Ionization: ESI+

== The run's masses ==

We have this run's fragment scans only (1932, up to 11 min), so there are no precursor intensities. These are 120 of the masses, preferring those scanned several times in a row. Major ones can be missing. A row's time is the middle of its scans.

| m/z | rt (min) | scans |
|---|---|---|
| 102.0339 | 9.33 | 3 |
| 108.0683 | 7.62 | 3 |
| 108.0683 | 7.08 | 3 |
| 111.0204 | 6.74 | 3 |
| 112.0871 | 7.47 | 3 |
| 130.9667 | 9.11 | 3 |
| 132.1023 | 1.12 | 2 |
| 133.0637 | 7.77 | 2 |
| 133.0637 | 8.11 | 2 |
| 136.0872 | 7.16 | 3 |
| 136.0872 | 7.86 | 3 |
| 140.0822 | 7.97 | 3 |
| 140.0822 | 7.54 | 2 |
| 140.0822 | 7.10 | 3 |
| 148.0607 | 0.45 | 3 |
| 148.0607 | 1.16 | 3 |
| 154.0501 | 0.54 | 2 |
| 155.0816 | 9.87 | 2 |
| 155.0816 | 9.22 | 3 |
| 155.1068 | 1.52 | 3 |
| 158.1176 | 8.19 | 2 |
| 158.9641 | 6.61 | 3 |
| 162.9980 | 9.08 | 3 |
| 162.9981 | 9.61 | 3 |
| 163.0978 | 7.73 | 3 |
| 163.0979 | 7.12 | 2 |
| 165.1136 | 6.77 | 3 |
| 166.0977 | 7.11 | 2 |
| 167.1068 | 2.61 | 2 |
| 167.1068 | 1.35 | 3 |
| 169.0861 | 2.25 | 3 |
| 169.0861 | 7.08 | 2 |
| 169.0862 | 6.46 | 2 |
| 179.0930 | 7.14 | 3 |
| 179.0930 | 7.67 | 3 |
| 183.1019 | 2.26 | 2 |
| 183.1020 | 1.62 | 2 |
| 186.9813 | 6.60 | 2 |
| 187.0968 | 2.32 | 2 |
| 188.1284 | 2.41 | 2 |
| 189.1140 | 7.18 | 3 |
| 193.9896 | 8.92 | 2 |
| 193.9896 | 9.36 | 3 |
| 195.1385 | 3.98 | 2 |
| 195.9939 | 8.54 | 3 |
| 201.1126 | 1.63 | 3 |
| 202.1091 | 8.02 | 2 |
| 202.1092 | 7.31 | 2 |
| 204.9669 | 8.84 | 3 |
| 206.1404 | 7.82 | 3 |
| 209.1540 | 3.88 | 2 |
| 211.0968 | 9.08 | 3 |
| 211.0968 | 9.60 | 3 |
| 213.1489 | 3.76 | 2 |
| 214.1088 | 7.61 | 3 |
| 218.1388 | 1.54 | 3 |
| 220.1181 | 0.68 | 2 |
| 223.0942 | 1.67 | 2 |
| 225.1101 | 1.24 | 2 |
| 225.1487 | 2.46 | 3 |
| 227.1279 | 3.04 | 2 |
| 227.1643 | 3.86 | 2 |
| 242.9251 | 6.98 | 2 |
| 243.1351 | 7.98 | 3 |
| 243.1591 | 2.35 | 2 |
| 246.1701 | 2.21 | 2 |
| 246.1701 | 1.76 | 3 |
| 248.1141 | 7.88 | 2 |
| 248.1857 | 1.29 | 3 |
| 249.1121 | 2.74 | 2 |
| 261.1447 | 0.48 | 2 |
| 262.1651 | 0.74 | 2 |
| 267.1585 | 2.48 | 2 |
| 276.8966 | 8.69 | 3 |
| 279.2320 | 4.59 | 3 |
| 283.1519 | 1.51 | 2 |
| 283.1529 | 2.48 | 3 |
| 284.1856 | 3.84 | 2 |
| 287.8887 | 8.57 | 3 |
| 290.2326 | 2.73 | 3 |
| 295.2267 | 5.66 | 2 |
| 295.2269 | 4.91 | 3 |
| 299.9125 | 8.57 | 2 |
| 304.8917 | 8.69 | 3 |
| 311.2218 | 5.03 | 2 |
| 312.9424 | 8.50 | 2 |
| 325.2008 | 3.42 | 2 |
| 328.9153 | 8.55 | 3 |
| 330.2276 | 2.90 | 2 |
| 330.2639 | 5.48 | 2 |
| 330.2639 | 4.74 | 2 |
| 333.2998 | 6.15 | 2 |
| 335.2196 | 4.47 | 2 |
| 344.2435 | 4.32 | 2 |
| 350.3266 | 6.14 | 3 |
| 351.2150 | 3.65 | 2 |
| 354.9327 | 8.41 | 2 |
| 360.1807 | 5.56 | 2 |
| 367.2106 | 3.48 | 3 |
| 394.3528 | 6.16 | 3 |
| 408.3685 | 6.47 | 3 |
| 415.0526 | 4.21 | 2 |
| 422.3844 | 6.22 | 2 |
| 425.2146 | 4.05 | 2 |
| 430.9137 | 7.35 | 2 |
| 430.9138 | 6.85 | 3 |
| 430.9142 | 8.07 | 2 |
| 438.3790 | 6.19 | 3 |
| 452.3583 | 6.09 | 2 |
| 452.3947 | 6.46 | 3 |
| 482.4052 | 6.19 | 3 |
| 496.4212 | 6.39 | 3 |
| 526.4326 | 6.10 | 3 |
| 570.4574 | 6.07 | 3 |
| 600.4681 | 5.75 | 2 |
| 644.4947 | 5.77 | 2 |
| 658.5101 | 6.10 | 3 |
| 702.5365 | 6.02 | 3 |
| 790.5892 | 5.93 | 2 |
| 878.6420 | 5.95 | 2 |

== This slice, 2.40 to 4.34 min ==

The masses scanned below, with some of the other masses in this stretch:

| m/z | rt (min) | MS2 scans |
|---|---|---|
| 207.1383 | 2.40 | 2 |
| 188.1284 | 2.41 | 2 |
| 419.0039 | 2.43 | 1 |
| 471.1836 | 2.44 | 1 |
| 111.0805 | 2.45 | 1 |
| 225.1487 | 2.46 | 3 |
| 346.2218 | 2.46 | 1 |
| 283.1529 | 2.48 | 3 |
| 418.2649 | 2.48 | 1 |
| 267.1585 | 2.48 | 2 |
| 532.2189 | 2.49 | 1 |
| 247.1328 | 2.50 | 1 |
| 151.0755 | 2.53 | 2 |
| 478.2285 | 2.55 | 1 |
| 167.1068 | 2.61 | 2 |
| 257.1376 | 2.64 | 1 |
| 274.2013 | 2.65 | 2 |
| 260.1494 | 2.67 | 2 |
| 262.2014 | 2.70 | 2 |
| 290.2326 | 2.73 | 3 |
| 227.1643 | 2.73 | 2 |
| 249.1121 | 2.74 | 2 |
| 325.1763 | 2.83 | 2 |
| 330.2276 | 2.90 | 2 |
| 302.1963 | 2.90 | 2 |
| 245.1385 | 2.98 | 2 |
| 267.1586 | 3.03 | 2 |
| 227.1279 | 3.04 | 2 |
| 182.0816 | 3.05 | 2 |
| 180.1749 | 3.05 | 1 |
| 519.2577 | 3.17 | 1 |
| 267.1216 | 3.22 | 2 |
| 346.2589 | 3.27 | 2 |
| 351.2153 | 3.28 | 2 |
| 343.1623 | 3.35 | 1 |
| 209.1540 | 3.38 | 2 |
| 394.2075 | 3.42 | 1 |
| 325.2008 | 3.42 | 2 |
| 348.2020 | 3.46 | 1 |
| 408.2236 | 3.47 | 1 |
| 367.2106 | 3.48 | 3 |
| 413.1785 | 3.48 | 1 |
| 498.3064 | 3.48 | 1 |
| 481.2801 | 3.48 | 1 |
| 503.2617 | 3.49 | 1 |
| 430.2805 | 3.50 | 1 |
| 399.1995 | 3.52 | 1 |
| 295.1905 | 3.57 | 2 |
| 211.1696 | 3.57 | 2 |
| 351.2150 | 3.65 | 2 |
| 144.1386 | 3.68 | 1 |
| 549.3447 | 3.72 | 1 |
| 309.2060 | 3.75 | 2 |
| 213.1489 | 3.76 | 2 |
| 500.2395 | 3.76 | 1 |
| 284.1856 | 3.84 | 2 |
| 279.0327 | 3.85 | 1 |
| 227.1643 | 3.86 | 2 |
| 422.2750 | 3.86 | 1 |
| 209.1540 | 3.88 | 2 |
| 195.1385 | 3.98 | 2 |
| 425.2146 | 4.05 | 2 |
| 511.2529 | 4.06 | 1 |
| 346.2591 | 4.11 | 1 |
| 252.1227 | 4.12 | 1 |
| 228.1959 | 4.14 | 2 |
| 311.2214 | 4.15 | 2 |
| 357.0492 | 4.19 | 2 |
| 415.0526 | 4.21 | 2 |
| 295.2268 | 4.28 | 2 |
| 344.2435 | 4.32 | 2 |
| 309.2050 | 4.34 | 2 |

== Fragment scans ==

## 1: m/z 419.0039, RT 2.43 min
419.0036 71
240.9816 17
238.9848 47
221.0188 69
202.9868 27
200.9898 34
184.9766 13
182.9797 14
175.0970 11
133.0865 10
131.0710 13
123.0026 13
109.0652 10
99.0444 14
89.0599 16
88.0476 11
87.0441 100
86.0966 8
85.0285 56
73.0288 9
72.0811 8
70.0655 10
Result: By mass alone: 131.0710 C6H11O3+, 99.0444 C5H7O2+, 89.0599 C4H9O2+, 87.0441 C4H7O2+, 85.0285 C4H5O2+. Formula: undetermined. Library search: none.

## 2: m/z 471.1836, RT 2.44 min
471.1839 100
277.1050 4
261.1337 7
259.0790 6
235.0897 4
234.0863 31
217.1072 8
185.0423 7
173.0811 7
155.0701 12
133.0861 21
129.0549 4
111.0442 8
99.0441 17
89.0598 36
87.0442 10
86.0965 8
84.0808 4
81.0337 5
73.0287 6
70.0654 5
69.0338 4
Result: By mass alone: 155.0701 C8H11O3+, 133.0861 C6H13O3+, 99.0441 C5H7O2+, 89.0598 C4H9O2+, 87.0442 C4H7O2+. Formula: undetermined. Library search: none.

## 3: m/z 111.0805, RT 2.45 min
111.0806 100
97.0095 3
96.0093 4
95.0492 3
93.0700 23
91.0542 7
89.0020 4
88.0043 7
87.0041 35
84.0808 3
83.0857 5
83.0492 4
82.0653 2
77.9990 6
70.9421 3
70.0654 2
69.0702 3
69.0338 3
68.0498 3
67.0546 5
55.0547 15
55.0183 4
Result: Neutral losses: H2O to 93.0700, CO to 83.0857, C2H4 to 83.0492, C4H8 to 55.0183. Ion formula probably C7H11O+.

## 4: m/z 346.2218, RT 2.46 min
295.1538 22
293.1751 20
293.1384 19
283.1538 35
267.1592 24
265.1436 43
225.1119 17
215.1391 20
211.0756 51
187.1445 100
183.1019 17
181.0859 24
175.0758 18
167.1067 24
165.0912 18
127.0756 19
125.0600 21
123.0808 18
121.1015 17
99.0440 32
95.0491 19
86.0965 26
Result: Ion formula probably C17H32NO6+. This scan alone may not settle the call. Estimated probability 0.52.

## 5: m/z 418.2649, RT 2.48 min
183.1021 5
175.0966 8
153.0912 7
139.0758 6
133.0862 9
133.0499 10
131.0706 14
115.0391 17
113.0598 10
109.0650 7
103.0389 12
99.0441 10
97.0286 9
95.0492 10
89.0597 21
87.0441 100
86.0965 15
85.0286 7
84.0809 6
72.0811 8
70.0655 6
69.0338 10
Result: Likely formula C17H36O10 ([M+NH4]+, ion C17H40NO10+). This scan alone may not settle the call. Estimated probability 0.72.
Ranked candidates for C17H36O10 [M+NH4]+:
0.12 COC(O)COCCOCCOCCOCCOCCOCCOCCO
0.88 something else

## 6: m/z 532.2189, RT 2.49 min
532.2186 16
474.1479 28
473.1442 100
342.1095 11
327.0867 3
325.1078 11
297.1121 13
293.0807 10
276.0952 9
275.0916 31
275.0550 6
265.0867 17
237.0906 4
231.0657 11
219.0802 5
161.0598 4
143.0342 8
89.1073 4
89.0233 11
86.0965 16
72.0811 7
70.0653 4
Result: Ion formula probably C27H34NO10+. This scan alone may not settle the call. Estimated probability 0.68.

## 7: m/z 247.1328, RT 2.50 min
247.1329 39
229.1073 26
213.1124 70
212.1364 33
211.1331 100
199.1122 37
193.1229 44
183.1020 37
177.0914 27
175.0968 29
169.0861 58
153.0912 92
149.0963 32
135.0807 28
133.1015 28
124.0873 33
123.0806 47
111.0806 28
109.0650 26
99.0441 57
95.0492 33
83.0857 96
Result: Neutral losses: C6H6 to 169.0861. The ion is C15H19O3+. Estimated probability 0.99.

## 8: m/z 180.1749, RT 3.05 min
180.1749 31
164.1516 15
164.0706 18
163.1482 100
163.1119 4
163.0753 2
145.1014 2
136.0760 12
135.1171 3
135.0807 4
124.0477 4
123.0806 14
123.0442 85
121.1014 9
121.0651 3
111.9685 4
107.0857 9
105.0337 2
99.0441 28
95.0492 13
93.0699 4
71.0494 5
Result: Neutral losses: NH3 to 163.1482. The ion is C12H22N+. This ion alone may not settle the call. Some main peaks are unassigned, so the spectrum may be mixed.

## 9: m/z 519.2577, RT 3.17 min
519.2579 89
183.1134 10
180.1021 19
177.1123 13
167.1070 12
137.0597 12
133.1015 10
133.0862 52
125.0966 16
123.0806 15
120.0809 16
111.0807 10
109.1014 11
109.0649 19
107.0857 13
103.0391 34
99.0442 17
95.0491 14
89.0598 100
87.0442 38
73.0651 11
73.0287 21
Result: By mass alone: 133.0862 C6H13O3+, 103.0391 C4H7O3+, 89.0598 C4H9O2+, 87.0442 C4H7O2+, 73.0287 C3H5O2+. Formula: undetermined. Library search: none.

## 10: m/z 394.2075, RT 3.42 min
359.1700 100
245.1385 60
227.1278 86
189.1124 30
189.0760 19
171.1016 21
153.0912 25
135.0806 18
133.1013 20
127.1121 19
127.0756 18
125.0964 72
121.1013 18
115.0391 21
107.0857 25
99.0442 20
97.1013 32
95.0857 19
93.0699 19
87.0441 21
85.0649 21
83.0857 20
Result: Neutral losses: H2O + NH3 to 359.1700. Ion formula probably C17H32NO9+.

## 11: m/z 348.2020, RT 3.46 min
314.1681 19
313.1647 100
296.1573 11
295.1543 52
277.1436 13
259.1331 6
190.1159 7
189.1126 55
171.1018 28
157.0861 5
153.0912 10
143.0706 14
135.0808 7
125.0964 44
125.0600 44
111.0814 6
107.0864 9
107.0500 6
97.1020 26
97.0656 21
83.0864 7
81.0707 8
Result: Neutral losses: H2O + NH3 to 313.1647. Ion formula probably C16H30NO7+.

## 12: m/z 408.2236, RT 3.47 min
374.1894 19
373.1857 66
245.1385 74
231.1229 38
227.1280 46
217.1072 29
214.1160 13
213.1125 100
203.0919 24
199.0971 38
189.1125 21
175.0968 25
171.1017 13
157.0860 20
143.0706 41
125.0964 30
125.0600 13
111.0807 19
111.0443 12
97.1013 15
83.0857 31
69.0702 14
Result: Neutral losses: H2O + NH3 to 373.1857. Ion formula probably C18H34NO9+.

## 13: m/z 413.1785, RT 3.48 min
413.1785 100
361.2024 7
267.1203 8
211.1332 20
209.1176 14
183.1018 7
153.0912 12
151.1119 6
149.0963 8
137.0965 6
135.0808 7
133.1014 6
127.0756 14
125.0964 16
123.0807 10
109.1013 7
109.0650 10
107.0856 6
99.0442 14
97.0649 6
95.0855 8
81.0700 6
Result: Neutral losses: C6H10O4 to 267.1203. Ion formula probably C18H30NaO9+.

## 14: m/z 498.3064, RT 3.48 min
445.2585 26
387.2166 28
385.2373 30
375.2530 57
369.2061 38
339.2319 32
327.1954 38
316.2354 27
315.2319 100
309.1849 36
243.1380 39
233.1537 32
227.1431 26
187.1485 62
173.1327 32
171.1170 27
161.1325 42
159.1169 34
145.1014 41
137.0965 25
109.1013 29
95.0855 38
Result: Likely formula C26H40O8 ([M+NH4]+, ion C26H44NO8+). Estimated probability 0.86.

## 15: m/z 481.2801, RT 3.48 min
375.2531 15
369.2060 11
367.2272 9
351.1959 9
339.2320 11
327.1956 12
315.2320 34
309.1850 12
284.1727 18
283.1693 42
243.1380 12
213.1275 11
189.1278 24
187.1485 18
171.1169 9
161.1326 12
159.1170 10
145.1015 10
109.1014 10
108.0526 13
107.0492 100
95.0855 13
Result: Likely formula C26H40O8 ([M+H]+, ion C26H41O8+). Estimated probability 0.78.

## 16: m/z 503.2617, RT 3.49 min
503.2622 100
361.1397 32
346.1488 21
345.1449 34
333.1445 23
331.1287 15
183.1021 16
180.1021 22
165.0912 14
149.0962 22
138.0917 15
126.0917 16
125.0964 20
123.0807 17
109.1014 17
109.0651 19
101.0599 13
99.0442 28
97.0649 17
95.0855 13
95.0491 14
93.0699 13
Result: Appears at about the same time as scan 14, and the two masses fit one molecule, C26H40O8, as [M+NH4]+ there and [M+Na]+ here. That would make the ion C26H40NaO8+.

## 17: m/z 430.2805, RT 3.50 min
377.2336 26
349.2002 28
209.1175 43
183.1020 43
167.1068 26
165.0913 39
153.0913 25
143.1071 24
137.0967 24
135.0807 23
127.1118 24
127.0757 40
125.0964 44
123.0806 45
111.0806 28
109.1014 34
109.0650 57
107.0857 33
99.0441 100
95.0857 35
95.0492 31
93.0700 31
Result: By mass alone: 127.0757 C7H11O2+, 125.0964 C8H13O+, 123.0806 C8H11O+, 109.0650 C7H9O+, 99.0441 C5H7O2+. Ranked ion formulas (unconfirmed): C22H40NO7+ 0.87. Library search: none.

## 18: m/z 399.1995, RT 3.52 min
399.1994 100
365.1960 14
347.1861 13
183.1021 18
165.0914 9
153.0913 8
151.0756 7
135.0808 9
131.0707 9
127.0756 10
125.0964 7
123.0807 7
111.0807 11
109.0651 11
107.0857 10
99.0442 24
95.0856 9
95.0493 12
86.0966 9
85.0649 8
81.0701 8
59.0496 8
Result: By mass alone: 111.0807 C7H11O+, 109.0651 C7H9O+, 107.0857 C8H11+, 99.0442 C5H7O2+, 95.0493 C6H7O+. Formula: undetermined. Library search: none.

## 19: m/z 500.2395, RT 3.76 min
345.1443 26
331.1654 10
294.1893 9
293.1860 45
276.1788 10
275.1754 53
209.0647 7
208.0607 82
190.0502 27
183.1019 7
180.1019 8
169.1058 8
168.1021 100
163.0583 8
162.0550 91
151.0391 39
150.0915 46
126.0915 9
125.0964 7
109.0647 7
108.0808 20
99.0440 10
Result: By mass alone: 150.0915 C9H12NO+, 126.0915 C7H12NO+, 109.0647 C7H9O+, 108.0808 C7H10N+, 99.0440 C5H7O2+. Ranked ion formulas (unconfirmed): C26H34N3O7+ 0.45. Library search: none.

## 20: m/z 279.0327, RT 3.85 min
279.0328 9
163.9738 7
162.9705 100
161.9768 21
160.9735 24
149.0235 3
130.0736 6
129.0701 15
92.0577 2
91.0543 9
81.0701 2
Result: By mass alone: 129.0701 C10H9+, 91.0543 C7H7+. Formula: undetermined. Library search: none.

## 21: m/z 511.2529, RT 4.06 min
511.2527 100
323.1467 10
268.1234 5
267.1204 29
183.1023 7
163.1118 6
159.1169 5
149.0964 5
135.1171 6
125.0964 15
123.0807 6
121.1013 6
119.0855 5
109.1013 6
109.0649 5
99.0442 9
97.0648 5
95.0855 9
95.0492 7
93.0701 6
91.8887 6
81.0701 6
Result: Ion formula probably C24H40NaO10+. Estimated probability 0.88.

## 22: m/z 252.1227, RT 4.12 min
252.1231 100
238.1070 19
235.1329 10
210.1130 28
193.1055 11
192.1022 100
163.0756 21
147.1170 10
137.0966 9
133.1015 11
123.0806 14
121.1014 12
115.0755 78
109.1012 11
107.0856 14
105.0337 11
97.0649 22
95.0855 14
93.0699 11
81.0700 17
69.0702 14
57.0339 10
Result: Neutral losses: C2H2O to 210.1130, C2H4O2 to 192.1022, C5H7NO3 to 123.0806. Ion formula probably C13H18NO4+. Estimated probability 0.59.

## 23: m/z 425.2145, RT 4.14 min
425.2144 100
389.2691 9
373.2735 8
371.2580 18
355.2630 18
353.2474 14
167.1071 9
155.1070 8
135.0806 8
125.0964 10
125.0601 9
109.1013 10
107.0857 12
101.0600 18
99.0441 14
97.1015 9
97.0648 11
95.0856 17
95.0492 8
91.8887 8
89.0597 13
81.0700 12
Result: Ion formula probably C20H34NaO8+. This ion alone may not settle the call. Estimated probability 0.66.

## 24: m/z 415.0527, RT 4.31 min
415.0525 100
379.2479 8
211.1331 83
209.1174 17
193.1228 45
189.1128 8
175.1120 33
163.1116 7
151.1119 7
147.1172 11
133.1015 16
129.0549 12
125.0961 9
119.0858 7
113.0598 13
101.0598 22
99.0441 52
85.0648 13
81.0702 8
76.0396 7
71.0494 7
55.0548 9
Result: By mass alone: 133.1015 C10H13+, 113.0598 C6H9O2+, 101.0598 C5H9O2+, 99.0441 C5H7O2+, 85.0648 C5H9O+. Ranked ion formulas (unconfirmed): C17H19O8S2+ 0.22. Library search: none.

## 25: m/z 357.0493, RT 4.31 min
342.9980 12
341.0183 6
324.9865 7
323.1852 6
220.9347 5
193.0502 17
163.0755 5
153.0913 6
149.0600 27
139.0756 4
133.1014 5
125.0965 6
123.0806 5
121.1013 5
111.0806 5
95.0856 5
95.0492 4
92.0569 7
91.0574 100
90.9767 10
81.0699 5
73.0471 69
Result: By mass alone: 153.0913 C9H13O2+, 133.1014 C10H13+, 125.0965 C8H13O+, 123.0806 C8H11O+. Formula: undetermined. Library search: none.

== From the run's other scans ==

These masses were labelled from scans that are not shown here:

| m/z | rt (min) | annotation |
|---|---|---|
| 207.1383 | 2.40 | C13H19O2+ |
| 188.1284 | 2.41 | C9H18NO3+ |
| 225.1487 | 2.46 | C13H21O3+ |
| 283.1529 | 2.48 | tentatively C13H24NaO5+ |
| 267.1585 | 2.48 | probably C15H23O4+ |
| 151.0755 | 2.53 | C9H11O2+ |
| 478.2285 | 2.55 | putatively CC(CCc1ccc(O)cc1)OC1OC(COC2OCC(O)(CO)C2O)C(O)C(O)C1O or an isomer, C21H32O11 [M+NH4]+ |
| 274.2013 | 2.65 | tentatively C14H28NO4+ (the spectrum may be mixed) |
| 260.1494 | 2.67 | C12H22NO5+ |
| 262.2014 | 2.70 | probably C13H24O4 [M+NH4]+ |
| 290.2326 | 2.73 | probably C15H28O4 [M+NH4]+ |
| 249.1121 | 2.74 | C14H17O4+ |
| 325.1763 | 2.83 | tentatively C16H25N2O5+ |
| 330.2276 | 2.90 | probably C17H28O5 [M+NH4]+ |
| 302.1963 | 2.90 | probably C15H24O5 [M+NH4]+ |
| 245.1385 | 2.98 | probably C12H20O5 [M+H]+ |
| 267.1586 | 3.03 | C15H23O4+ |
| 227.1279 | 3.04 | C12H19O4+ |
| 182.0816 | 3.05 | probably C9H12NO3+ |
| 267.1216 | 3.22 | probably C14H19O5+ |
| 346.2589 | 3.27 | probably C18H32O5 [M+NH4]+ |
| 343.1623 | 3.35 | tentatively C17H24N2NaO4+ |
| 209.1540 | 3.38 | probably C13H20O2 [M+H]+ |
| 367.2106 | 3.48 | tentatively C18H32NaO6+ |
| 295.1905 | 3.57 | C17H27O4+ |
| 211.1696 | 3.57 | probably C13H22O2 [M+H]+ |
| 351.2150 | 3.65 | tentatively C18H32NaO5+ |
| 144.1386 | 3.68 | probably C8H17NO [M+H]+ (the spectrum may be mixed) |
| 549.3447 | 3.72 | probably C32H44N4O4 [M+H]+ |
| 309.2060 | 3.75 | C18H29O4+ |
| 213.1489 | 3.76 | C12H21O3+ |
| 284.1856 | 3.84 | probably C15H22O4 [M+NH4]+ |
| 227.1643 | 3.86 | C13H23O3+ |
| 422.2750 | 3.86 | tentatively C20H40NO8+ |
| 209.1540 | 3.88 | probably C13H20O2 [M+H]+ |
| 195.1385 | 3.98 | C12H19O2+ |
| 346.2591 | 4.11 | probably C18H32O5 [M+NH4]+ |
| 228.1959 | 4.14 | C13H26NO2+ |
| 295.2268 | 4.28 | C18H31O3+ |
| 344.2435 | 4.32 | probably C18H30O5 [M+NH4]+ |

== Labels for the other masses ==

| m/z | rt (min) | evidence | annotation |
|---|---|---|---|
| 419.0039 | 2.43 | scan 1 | unassigned |
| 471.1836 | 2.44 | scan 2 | unassigned |
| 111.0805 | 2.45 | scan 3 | tentatively C7H11O+ |
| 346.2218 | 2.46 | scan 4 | tentatively C17H32NO6+ |
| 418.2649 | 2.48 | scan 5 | probably C17H36O10 [M+NH4]+ |
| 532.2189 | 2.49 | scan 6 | tentatively C27H34NO10+ |
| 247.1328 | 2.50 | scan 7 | C15H19O3+ |
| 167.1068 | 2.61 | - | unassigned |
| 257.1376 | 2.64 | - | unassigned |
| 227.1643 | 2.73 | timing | probably [M+H-H2O]+ of the molecule that gives 262.2014 (C13H24O4) |
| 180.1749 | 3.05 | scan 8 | probably C12H22N+ (the spectrum may be mixed) |
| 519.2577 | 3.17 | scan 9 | unassigned |
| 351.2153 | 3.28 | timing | probably [M+Na]+ of the molecule that gives 346.2589 (C18H32O5) |
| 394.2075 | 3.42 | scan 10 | tentatively C17H32NO9+ |
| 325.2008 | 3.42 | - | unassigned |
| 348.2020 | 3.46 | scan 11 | tentatively C16H30NO7+ |
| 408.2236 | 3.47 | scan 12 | tentatively C18H34NO9+ |
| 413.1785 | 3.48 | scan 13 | tentatively C18H30NaO9+ |
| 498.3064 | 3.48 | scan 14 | probably C26H40O8 [M+NH4]+ |
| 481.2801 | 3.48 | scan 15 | probably C26H40O8 [M+H]+ |
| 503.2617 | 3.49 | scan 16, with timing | probably [M+Na]+ of the molecule that gives 481.2801 (C26H40O8) |
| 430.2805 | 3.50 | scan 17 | unassigned |
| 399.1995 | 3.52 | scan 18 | unassigned |
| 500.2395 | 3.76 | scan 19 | unassigned |
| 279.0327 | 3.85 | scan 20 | unassigned |
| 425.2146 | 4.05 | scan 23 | tentatively C20H34NaO8+ |
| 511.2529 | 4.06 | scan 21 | tentatively C24H40NaO10+ |
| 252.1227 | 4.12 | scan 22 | tentatively C13H18NO4+ |
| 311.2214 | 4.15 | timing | probably [M+H-H2O]+ of the molecule that gives 346.2591 (C18H32O5) |
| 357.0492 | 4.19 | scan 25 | unassigned |
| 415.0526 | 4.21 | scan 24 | unassigned |
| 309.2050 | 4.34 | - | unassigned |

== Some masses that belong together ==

- At 2.70 min, 2 masses probably come from one molecule, C13H24O4: 262.2014 [M+NH4]+ and 227.1643 [M+H-H2O]+.
- At 3.27 min, 2 masses probably come from one molecule, C18H32O5: 346.2589 [M+NH4]+ and 351.2153 [M+Na]+.
- At 3.48 min, 2 masses probably come from one molecule, C26H40O8: 481.2801 [M+H]+ and 503.2617 [M+Na]+.
- At 4.11 min, 2 masses probably come from one molecule, C18H32O5: 346.2591 [M+NH4]+ and 311.2214 [M+H-H2O]+.